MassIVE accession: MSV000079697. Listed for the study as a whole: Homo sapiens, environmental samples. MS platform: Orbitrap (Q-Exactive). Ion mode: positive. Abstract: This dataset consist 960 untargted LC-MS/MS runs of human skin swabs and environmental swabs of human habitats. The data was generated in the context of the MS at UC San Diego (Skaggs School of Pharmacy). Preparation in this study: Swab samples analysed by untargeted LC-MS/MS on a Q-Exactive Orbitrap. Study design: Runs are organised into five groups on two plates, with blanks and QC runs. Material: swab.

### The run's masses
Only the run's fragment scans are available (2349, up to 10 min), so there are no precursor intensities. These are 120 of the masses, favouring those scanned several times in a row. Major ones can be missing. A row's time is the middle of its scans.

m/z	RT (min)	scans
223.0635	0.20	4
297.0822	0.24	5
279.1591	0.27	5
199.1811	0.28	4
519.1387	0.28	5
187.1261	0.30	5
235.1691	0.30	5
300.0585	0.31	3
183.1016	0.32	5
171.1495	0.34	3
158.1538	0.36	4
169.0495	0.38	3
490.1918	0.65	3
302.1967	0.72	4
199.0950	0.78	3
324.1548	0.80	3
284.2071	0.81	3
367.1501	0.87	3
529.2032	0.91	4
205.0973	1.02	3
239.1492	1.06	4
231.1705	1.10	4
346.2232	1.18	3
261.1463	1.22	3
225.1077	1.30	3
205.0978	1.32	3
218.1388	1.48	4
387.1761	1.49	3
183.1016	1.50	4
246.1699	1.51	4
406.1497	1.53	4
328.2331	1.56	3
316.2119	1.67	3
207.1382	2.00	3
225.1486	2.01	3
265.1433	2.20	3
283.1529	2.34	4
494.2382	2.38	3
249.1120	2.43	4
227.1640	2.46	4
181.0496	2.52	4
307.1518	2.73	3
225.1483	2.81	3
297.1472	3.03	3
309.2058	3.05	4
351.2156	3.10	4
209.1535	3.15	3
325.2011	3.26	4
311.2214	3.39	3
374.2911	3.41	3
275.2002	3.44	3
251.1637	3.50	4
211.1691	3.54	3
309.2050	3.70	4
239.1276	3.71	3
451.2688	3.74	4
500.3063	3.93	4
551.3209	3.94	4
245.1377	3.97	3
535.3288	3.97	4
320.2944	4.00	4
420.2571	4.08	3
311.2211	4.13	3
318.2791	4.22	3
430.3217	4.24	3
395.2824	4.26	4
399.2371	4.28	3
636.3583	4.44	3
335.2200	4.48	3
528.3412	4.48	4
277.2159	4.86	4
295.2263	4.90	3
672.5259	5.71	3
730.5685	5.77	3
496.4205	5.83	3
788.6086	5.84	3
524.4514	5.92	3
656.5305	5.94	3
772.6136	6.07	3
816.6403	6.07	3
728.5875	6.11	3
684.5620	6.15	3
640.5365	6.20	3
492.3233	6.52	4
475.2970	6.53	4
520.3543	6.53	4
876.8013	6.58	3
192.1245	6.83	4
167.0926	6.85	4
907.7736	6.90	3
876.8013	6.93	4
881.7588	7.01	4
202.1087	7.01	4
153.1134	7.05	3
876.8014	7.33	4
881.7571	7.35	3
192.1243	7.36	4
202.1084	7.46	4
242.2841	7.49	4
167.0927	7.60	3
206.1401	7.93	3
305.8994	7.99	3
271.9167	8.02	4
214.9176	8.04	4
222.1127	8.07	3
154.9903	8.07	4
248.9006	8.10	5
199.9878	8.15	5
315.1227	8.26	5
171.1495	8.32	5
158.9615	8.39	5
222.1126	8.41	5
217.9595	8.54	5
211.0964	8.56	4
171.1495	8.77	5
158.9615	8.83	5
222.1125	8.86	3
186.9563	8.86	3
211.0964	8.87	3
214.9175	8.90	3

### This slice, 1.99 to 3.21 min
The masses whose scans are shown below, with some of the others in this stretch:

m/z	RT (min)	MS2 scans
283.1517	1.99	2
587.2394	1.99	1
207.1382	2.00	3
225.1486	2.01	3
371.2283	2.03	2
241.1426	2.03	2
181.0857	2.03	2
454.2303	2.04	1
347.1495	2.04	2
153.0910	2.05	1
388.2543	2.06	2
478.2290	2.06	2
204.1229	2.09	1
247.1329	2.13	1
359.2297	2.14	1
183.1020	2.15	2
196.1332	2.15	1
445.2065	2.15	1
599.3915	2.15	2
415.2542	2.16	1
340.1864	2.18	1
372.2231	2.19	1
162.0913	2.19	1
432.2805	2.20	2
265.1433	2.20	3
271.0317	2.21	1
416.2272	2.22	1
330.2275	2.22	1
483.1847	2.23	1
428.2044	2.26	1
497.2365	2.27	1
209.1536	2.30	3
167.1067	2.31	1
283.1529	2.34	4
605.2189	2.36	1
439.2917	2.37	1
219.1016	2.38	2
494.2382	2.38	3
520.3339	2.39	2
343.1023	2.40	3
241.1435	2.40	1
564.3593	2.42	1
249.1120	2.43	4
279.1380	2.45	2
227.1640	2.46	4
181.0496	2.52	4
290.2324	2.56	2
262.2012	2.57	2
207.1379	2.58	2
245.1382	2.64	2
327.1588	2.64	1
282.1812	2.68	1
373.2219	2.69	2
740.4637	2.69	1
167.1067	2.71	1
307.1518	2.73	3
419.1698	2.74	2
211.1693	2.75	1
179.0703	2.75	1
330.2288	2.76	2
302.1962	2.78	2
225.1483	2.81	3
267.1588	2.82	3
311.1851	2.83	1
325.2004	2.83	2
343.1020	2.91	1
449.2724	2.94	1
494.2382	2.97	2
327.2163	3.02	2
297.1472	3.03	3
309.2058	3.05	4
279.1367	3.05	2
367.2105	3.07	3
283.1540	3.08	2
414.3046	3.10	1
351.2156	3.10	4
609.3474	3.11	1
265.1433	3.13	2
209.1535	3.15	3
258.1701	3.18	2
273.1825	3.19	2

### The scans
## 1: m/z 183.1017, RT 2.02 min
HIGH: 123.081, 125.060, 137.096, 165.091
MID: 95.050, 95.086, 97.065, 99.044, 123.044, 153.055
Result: Peaks explained: 165.091 C10H13O2+, 137.096 C9H13O+, 125.060 C7H9O2+, 123.081 C8H11O+, 99.044 C5H7O2+, 95.050 C6H7O+. Composition C10H15O3+; not identified further. Confidence 0.99.

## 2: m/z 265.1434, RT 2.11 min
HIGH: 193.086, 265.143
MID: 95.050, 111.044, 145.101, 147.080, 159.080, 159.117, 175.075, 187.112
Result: Composition C15H21O4+; not identified further. Confidence 1.00.

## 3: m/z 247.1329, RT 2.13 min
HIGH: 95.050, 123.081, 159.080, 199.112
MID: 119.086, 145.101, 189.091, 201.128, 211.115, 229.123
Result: Precursor loses H2O to 229.123, CH2O2 to 201.128. Small ions: 145.101 C11H13+, 123.081 C8H11O+, 119.086 C9H11+, 95.050 C6H7O+. No formula scored well. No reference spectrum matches.

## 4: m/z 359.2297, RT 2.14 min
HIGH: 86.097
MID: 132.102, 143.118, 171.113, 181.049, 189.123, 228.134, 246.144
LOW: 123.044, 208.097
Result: Fragments: 189.123 C8H17N2O3+, 86.097 C5H12N+. C16H31N4O5+; most likely C16H30N4O5 as [M+H]+. No structure assigned. Confidence 0.93. Class: Polypeptides.

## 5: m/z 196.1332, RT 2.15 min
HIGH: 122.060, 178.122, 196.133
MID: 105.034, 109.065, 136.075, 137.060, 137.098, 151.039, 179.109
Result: Fragments: 178.122 C11H16NO+, 137.060 C8H9O2+, 136.075 C8H10NO+, 122.060 C7H8NO+, 109.065 C7H9O+, 105.034 C7H5O+. Composition C11H18NO2+; not identified further. Confidence 1.00.

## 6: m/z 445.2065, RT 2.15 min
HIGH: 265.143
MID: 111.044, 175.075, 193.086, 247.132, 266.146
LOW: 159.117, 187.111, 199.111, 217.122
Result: Fragment formulas: 265.143 C15H21O4+, 247.132 C15H19O3+, 199.111 C14H15O+, 193.086 C11H13O3+, 175.075 C11H11O2+, 111.044 C6H7O2+. C21H32O10, [M+H]+, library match (level 2). SMILES CC12CC(OC3OC(CO)C(O)C(O)C3O)CC(C)(CO1)C2(O)C=CC(C)=CC(=O)O Stereochemistry is not determined. Belongs to Lipids and lipid-like molecules / Prenol lipids.

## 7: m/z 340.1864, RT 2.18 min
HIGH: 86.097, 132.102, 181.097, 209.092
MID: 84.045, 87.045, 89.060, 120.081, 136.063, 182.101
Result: Peaks explained: 209.092 C10H13N2O3+, 181.097 C9H13N2O2+, 132.102 C6H14NO2+, 120.081 C8H10N+, 86.097 C5H12N+, 84.045 C4H6NO+. Composition C16H26N3O5+; not identified further. Confidence 0.99.
Chance of each structure for C16H25N3O5 [M+H]+: CC(C)CC(NC(=O)C1CCCN1C(=O)C1CCC(=O)N1)C(=O)O (in silico) 0.08 | CCC(C)C(NC(=O)C1CCCN1C(=O)C1CCC(=O)N1)C(=O)O (in silico) 0.06 | none of these 0.86

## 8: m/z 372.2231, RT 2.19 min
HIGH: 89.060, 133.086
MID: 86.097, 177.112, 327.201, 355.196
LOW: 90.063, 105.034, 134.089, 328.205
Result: Assigned product ions: 327.201 C14H31O8+, 177.112 C8H17O4+, 133.086 C6H13O3+, 89.060 C4H9O2+. Composition C15H34NO9+; not identified further. Confidence 0.97. Class: Carboxylic acids and derivatives.

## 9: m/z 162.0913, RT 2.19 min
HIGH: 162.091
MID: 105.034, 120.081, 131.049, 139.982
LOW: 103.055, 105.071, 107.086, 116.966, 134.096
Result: Composition C10H12NO+; not identified further. Confidence 0.98.

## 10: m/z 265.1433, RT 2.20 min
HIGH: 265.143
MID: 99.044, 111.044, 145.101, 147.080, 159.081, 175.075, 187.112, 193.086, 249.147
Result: Fragment formulas: 193.086 C11H13O3+, 187.112 C13H15O+, 175.075 C11H11O2+, 147.080 C10H11O+, 145.101 C11H13+, 111.044 C6H7O2+. Composition C15H21O4+; not identified further. Confidence 1.00.

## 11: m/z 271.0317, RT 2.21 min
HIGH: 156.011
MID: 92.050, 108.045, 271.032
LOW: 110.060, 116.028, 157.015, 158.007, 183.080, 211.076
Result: Assigned ions: 156.011 C6H6NO2S+, 108.045 C6H6NO+. Level 2: sulfamethizole | C9H10N4O2S2 | [M+H]+ | Cc1nnc(NS(=O)(=O)c2ccc(N)cc2)s1. Belongs to Benzenoids / Benzene and substituted derivatives.

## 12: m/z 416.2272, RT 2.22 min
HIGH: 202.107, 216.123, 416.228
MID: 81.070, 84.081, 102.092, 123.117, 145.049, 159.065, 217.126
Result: Assigned product ions: 216.123 C10H18NO4+, 202.107 C9H16NO4+. C20H34NO8+; most likely C20H33NO8 as [M+H]+. No structure assigned. Confidence 0.96.

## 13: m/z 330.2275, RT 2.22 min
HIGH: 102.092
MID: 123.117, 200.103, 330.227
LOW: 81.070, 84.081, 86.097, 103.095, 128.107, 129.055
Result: C17H32NO5+; most likely C17H31NO5 as [M+H]+. No structure assigned. Confidence 0.90. Class: Fatty Acyls.
Chance of each structure for C17H31NO5 [M+H]+: CCOC(=O)CCC(=O)OC1CC(C)(C)N(CCO)C(C)(C)C1 (in silico) 0.20 | CCOC(=O)CCC(=O)OC(C)N1C(C)(C)CC(O)CC1(C)C 0.03 | none of these 0.77

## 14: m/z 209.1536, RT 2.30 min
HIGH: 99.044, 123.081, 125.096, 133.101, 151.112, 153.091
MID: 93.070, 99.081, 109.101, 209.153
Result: Peaks explained: 151.112 C10H15O+, 123.081 C8H11O+, 99.044 C5H7O2+. Formula only (level 4): ion C13H21O2+; adduct uncertain.

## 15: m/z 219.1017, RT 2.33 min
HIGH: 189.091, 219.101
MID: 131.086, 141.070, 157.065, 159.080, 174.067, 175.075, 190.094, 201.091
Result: Assigned product ions: 201.091 C13H13O2+, 189.091 C12H13O2+, 159.080 C11H11O+, 131.086 C10H11+. Composition C13H15O3+; not identified further. Confidence 1.00.

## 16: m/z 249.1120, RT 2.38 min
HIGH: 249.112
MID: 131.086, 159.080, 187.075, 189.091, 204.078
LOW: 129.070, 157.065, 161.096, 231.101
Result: Fragments: 187.075 C12H11O2+, 159.080 C11H11O+. Composition C14H17O4+; not identified further. Confidence 1.00.

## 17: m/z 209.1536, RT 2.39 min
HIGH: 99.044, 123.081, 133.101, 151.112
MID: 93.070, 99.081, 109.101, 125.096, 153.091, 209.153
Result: Composition C13H21O2+; not identified further. Confidence 1.00.

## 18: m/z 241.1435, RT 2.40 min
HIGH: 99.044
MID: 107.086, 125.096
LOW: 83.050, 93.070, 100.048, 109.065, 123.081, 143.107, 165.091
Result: Fragment formulas: 165.091 C10H13O2+, 143.107 C8H15O2+, 125.096 C8H13O+, 109.065 C7H9O+, 107.086 C8H11+, 99.044 C5H7O2+. C13H21O4+; most likely C13H20O4 as [M+H]+. No structure assigned. Confidence 0.84.
Chance of each structure for C13H20O4 [M+H]+: 6,6-dimethylundecane-2,5,7,10-tetrone, CC(=O)CCC(=O)C(C)(C)C(=O)CCC(C)=O (in silico) 0.13 | tridecane-2,5,9,12-tetrone, CC(=O)CCC(=O)CCCC(=O)CCC(C)=O 0.08 | CC12CCC3(OO1)C(C)(C)CCC(=O)C3(C)O2 0.03 | none of these 0.76

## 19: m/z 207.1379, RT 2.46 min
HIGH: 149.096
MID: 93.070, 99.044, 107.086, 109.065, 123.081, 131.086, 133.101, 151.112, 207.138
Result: Assigned ions: 149.096 C10H13O+, 123.081 C8H11O+. Composition C13H19O2+; not identified further. Possibly formed in the source. Confidence 1.00.

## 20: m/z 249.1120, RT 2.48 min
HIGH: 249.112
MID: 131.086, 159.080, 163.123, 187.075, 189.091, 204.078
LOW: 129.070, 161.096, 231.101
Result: Assigned product ions: 189.091 C12H13O2+, 187.075 C12H11O2+, 159.080 C11H11O+, 131.086 C10H11+. Composition C14H17O4+; not identified further. Confidence 1.00.

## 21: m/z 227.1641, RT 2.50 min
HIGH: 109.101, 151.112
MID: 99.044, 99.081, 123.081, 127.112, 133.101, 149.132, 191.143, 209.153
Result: Assigned product ions: 209.153 C13H21O2+, 151.112 C10H15O+, 123.081 C8H11O+, 109.101 C8H13+. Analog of 7-methylidene-10-oxo-4-propan-2-ylundec-5-enoic acid (C=C(C=CC(CCC(=O)O)C(C)C)CCC(C)=O); mass difference -26.0157, -C2H2. That gives C13H22O3 ([M+H]+). The scaffold is a hypothesis.

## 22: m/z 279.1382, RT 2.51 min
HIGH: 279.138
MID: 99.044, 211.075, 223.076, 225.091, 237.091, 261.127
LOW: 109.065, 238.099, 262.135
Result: Fragment formulas: 261.127 C19H17O+, 237.091 C16H13O2+, 211.075 C14H11O2+. Composition C19H19O2+; not identified further. Confidence 1.00.

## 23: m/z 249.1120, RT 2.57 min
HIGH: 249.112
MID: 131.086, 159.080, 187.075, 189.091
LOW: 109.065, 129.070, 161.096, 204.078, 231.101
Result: Peaks explained: 189.091 C12H13O2+, 187.075 C12H11O2+, 161.096 C11H13O+, 159.080 C11H11O+, 131.086 C10H11+, 109.065 C7H9O+. Composition C14H17O4+; not identified further. Confidence 1.00.

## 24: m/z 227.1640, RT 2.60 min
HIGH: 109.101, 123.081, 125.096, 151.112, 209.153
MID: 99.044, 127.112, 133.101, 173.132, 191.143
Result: Fragments: 209.153 C13H21O2+, 151.112 C10H15O+, 127.112 C8H15O+, 125.096 C8H13O+, 123.081 C8H11O+, 109.101 C8H13+. Composition C13H23O3+; not identified further. Confidence 1.00.

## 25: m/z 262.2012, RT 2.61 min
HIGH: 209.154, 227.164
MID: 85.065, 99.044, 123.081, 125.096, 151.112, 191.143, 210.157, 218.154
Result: Peaks explained: 227.164 C13H23O3+, 209.154 C13H21O2+, 125.096 C8H13O+. C13H28NO4+; most likely C13H24O4 as [M+NH4]+. No structure assigned. Confidence 0.95.

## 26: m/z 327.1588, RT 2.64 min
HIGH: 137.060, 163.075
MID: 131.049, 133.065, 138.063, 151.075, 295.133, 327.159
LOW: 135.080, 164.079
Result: Fragment formulas: 295.133 C19H19O3+, 163.075 C10H11O2+, 151.075 C9H11O2+, 137.060 C8H9O2+, 133.065 C9H9O+, 131.049 C9H7O+. Composition C20H23O4+; not identified further. Confidence 1.00.

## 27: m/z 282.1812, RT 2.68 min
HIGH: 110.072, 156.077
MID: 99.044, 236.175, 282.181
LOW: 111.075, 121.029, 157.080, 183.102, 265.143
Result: Fragment formulas: 156.077 C6H10N3O2+, 110.072 C5H8N3+. C14H23N3O3, [M+H]+, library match (level 2). SMILES OC(=O)C(Cc1c[nH]cn1)NC(=O)CCCCCCC

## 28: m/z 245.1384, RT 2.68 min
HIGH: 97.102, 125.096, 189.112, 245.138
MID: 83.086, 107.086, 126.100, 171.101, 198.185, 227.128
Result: Peaks explained: 227.128 C12H19O4+, 189.112 C9H17O4+, 125.096 C8H13O+, 97.102 C7H13+. Composition C12H21O5+; not identified further. Confidence 0.99.

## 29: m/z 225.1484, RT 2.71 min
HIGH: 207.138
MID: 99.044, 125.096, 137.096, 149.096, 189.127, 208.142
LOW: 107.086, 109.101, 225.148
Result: Assigned product ions: 207.138 C13H19O2+, 189.127 C13H17O+, 149.096 C10H13O+, 137.096 C9H13O+, 125.096 C8H13O+, 99.044 C5H7O2+. Composition C13H21O3+; not identified further. Confidence 1.00.

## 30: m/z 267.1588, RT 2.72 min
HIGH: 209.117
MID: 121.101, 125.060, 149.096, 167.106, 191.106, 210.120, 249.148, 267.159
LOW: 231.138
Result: Fragments: 249.148 C15H21O3+, 209.117 C12H17O3+, 191.106 C12H15O2+, 167.106 C10H15O2+, 149.096 C10H13O+, 125.060 C7H9O2+. Composition C15H23O4+; not identified further. Confidence 1.00.

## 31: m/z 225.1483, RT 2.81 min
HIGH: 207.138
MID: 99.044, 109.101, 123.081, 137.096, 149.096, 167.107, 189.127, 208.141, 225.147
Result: Assigned product ions: 207.138 C13H19O2+, 137.096 C9H13O+. C13H21O3+; most likely C13H20O3 as [M+H]+. No structure assigned. Confidence 0.91.

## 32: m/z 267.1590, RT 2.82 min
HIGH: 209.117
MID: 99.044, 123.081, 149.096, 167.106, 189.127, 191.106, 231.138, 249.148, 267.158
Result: Assigned product ions: 249.148 C15H21O3+, 209.117 C12H17O3+, 191.106 C12H15O2+, 99.044 C5H7O2+. Composition C15H23O4+; not identified further. Confidence 1.00.

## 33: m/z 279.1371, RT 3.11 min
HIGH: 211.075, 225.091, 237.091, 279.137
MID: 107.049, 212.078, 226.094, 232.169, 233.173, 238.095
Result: Precursor loses C3H6 to 237.091, C5H8 to 211.075. Assigned product ions: 237.091 C16H13O2+, 225.091 C15H13O2+, 211.075 C14H11O2+, 107.049 C7H7O+. Tentatively Oc1ccc2cc1Oc1ccc(cc1)CCC=CC=CC2 or a related isomer (C19H18O2, [M+H]+). Confidence 0.51.
Chance of each structure for C19H18O2 [M+H]+: Oc1ccc2cc1Oc1ccc(cc1)CCC=CC=CC2 0.41 | Oc1ccc2cc1-c1cc(ccc1O)CCC=CC=CC2 0.03 | none of these 0.56

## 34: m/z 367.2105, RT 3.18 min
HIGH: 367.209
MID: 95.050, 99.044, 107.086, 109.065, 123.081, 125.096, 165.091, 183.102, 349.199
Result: Precursor loses H2O to 349.199. Small ions: 125.096 C8H13O+, 123.081 C8H11O+, 109.065 C7H9O+, 107.086 C8H11+, 99.044 C5H7O2+. No formula scored well. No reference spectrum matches.

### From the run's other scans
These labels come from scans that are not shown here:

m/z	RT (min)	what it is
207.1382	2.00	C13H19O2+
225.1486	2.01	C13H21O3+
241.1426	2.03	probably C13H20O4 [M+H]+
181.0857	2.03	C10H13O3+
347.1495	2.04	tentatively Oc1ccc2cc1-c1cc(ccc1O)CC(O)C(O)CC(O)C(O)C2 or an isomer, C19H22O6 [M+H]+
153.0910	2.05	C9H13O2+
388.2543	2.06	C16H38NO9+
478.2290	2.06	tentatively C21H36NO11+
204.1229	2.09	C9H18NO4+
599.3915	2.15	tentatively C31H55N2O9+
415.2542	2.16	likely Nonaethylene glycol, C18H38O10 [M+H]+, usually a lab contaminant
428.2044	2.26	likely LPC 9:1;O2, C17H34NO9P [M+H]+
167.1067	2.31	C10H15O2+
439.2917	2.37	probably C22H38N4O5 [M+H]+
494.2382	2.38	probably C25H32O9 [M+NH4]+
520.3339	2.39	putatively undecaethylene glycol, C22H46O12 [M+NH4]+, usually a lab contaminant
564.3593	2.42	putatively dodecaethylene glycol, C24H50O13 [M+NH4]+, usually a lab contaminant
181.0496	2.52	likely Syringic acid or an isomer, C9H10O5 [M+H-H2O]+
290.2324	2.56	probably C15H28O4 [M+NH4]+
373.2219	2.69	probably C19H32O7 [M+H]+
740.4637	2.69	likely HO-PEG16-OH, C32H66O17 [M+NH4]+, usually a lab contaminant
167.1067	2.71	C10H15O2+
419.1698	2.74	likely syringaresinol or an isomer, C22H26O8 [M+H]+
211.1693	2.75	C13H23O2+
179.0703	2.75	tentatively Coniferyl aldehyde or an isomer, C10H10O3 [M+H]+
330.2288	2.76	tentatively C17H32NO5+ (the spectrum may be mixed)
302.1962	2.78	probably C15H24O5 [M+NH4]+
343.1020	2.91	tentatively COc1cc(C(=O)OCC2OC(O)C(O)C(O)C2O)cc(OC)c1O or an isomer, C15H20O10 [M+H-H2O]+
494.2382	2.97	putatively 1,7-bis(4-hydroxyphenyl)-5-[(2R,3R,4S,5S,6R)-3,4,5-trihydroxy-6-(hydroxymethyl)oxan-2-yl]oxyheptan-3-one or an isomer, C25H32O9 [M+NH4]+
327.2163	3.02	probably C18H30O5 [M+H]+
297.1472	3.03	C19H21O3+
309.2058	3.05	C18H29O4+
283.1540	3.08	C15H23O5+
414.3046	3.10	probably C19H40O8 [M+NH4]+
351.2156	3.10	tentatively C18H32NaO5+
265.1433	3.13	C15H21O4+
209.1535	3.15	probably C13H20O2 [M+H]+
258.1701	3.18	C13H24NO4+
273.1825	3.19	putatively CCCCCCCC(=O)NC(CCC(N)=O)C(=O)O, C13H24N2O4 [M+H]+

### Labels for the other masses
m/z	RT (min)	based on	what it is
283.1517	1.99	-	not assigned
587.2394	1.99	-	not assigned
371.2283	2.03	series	likely an ethoxylated polymer, in a series 44.026 Da apart in neutral mass
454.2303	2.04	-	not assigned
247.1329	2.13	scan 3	not assigned
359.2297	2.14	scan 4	probably C16H30N4O5 [M+H]+
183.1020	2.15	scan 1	C10H15O3+
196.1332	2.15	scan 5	C11H18NO2+
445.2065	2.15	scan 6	putatively CC(C=CC1(O)C2(C)COC1(C)CC(OC1OC(CO)C(O)C(O)C1O)C2)=CC(=O)O or an isomer, C21H32O10 [M+H]+
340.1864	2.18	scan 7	C16H26N3O5+
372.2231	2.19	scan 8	C15H34NO9+, in a PEG-type series, so probably a contaminant
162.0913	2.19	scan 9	C10H12NO+
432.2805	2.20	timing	probably [M+NH4]+ of the molecule that gives 415.2542 (likely Nonaethylene glycol), usually a lab contaminant
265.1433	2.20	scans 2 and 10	C15H21O4+
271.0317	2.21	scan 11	putatively sulfamethizole, C9H10N4O2S2 [M+H]+, often an added standard
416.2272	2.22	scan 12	probably C20H33NO8 [M+H]+
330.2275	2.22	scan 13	probably C17H31NO5 [M+H]+
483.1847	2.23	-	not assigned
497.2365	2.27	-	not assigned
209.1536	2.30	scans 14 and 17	C13H21O2+
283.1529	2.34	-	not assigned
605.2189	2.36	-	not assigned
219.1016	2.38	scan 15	C13H15O3+
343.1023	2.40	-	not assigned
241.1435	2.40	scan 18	probably C13H20O4 [M+H]+
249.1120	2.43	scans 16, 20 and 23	C14H17O4+
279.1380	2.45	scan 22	C19H19O2+
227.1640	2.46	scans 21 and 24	probably C13H22O3 [M+H]+
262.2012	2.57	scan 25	probably C13H24O4 [M+NH4]+
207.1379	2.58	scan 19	C13H19O2+
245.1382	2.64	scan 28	C12H21O5+
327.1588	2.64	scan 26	C20H23O4+
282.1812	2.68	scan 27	putatively CCCCCCCC(=O)NC(Cc1c[nH]cn1)C(=O)O, C14H23N3O3 [M+H]+
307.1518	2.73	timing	probably [M+Na]+ of the molecule that gives 302.1962 (C15H24O5)
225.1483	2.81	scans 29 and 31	probably C13H20O3 [M+H]+
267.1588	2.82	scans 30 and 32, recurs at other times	C15H23O4+ (perhaps background, or a peak's tail)
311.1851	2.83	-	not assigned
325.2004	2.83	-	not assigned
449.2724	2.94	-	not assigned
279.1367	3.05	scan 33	tentatively Oc1ccc2cc1Oc1ccc(cc1)CCC=CC=CC2 or an isomer, C19H18O2 [M+H]+
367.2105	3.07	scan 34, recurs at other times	not assigned (perhaps background, or a peak's tail)
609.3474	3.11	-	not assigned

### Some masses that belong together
- At 2.16 min, 2 masses probably come from one molecule, likely Nonaethylene glycol (C18H38O10), usually a lab contaminant: 415.2542 [M+H]+ and 432.2805 [M+NH4]+.
- At 2.78 min, 2 masses probably come from one molecule, C15H24O5: 302.1962 [M+NH4]+ and 307.1518 [M+Na]+.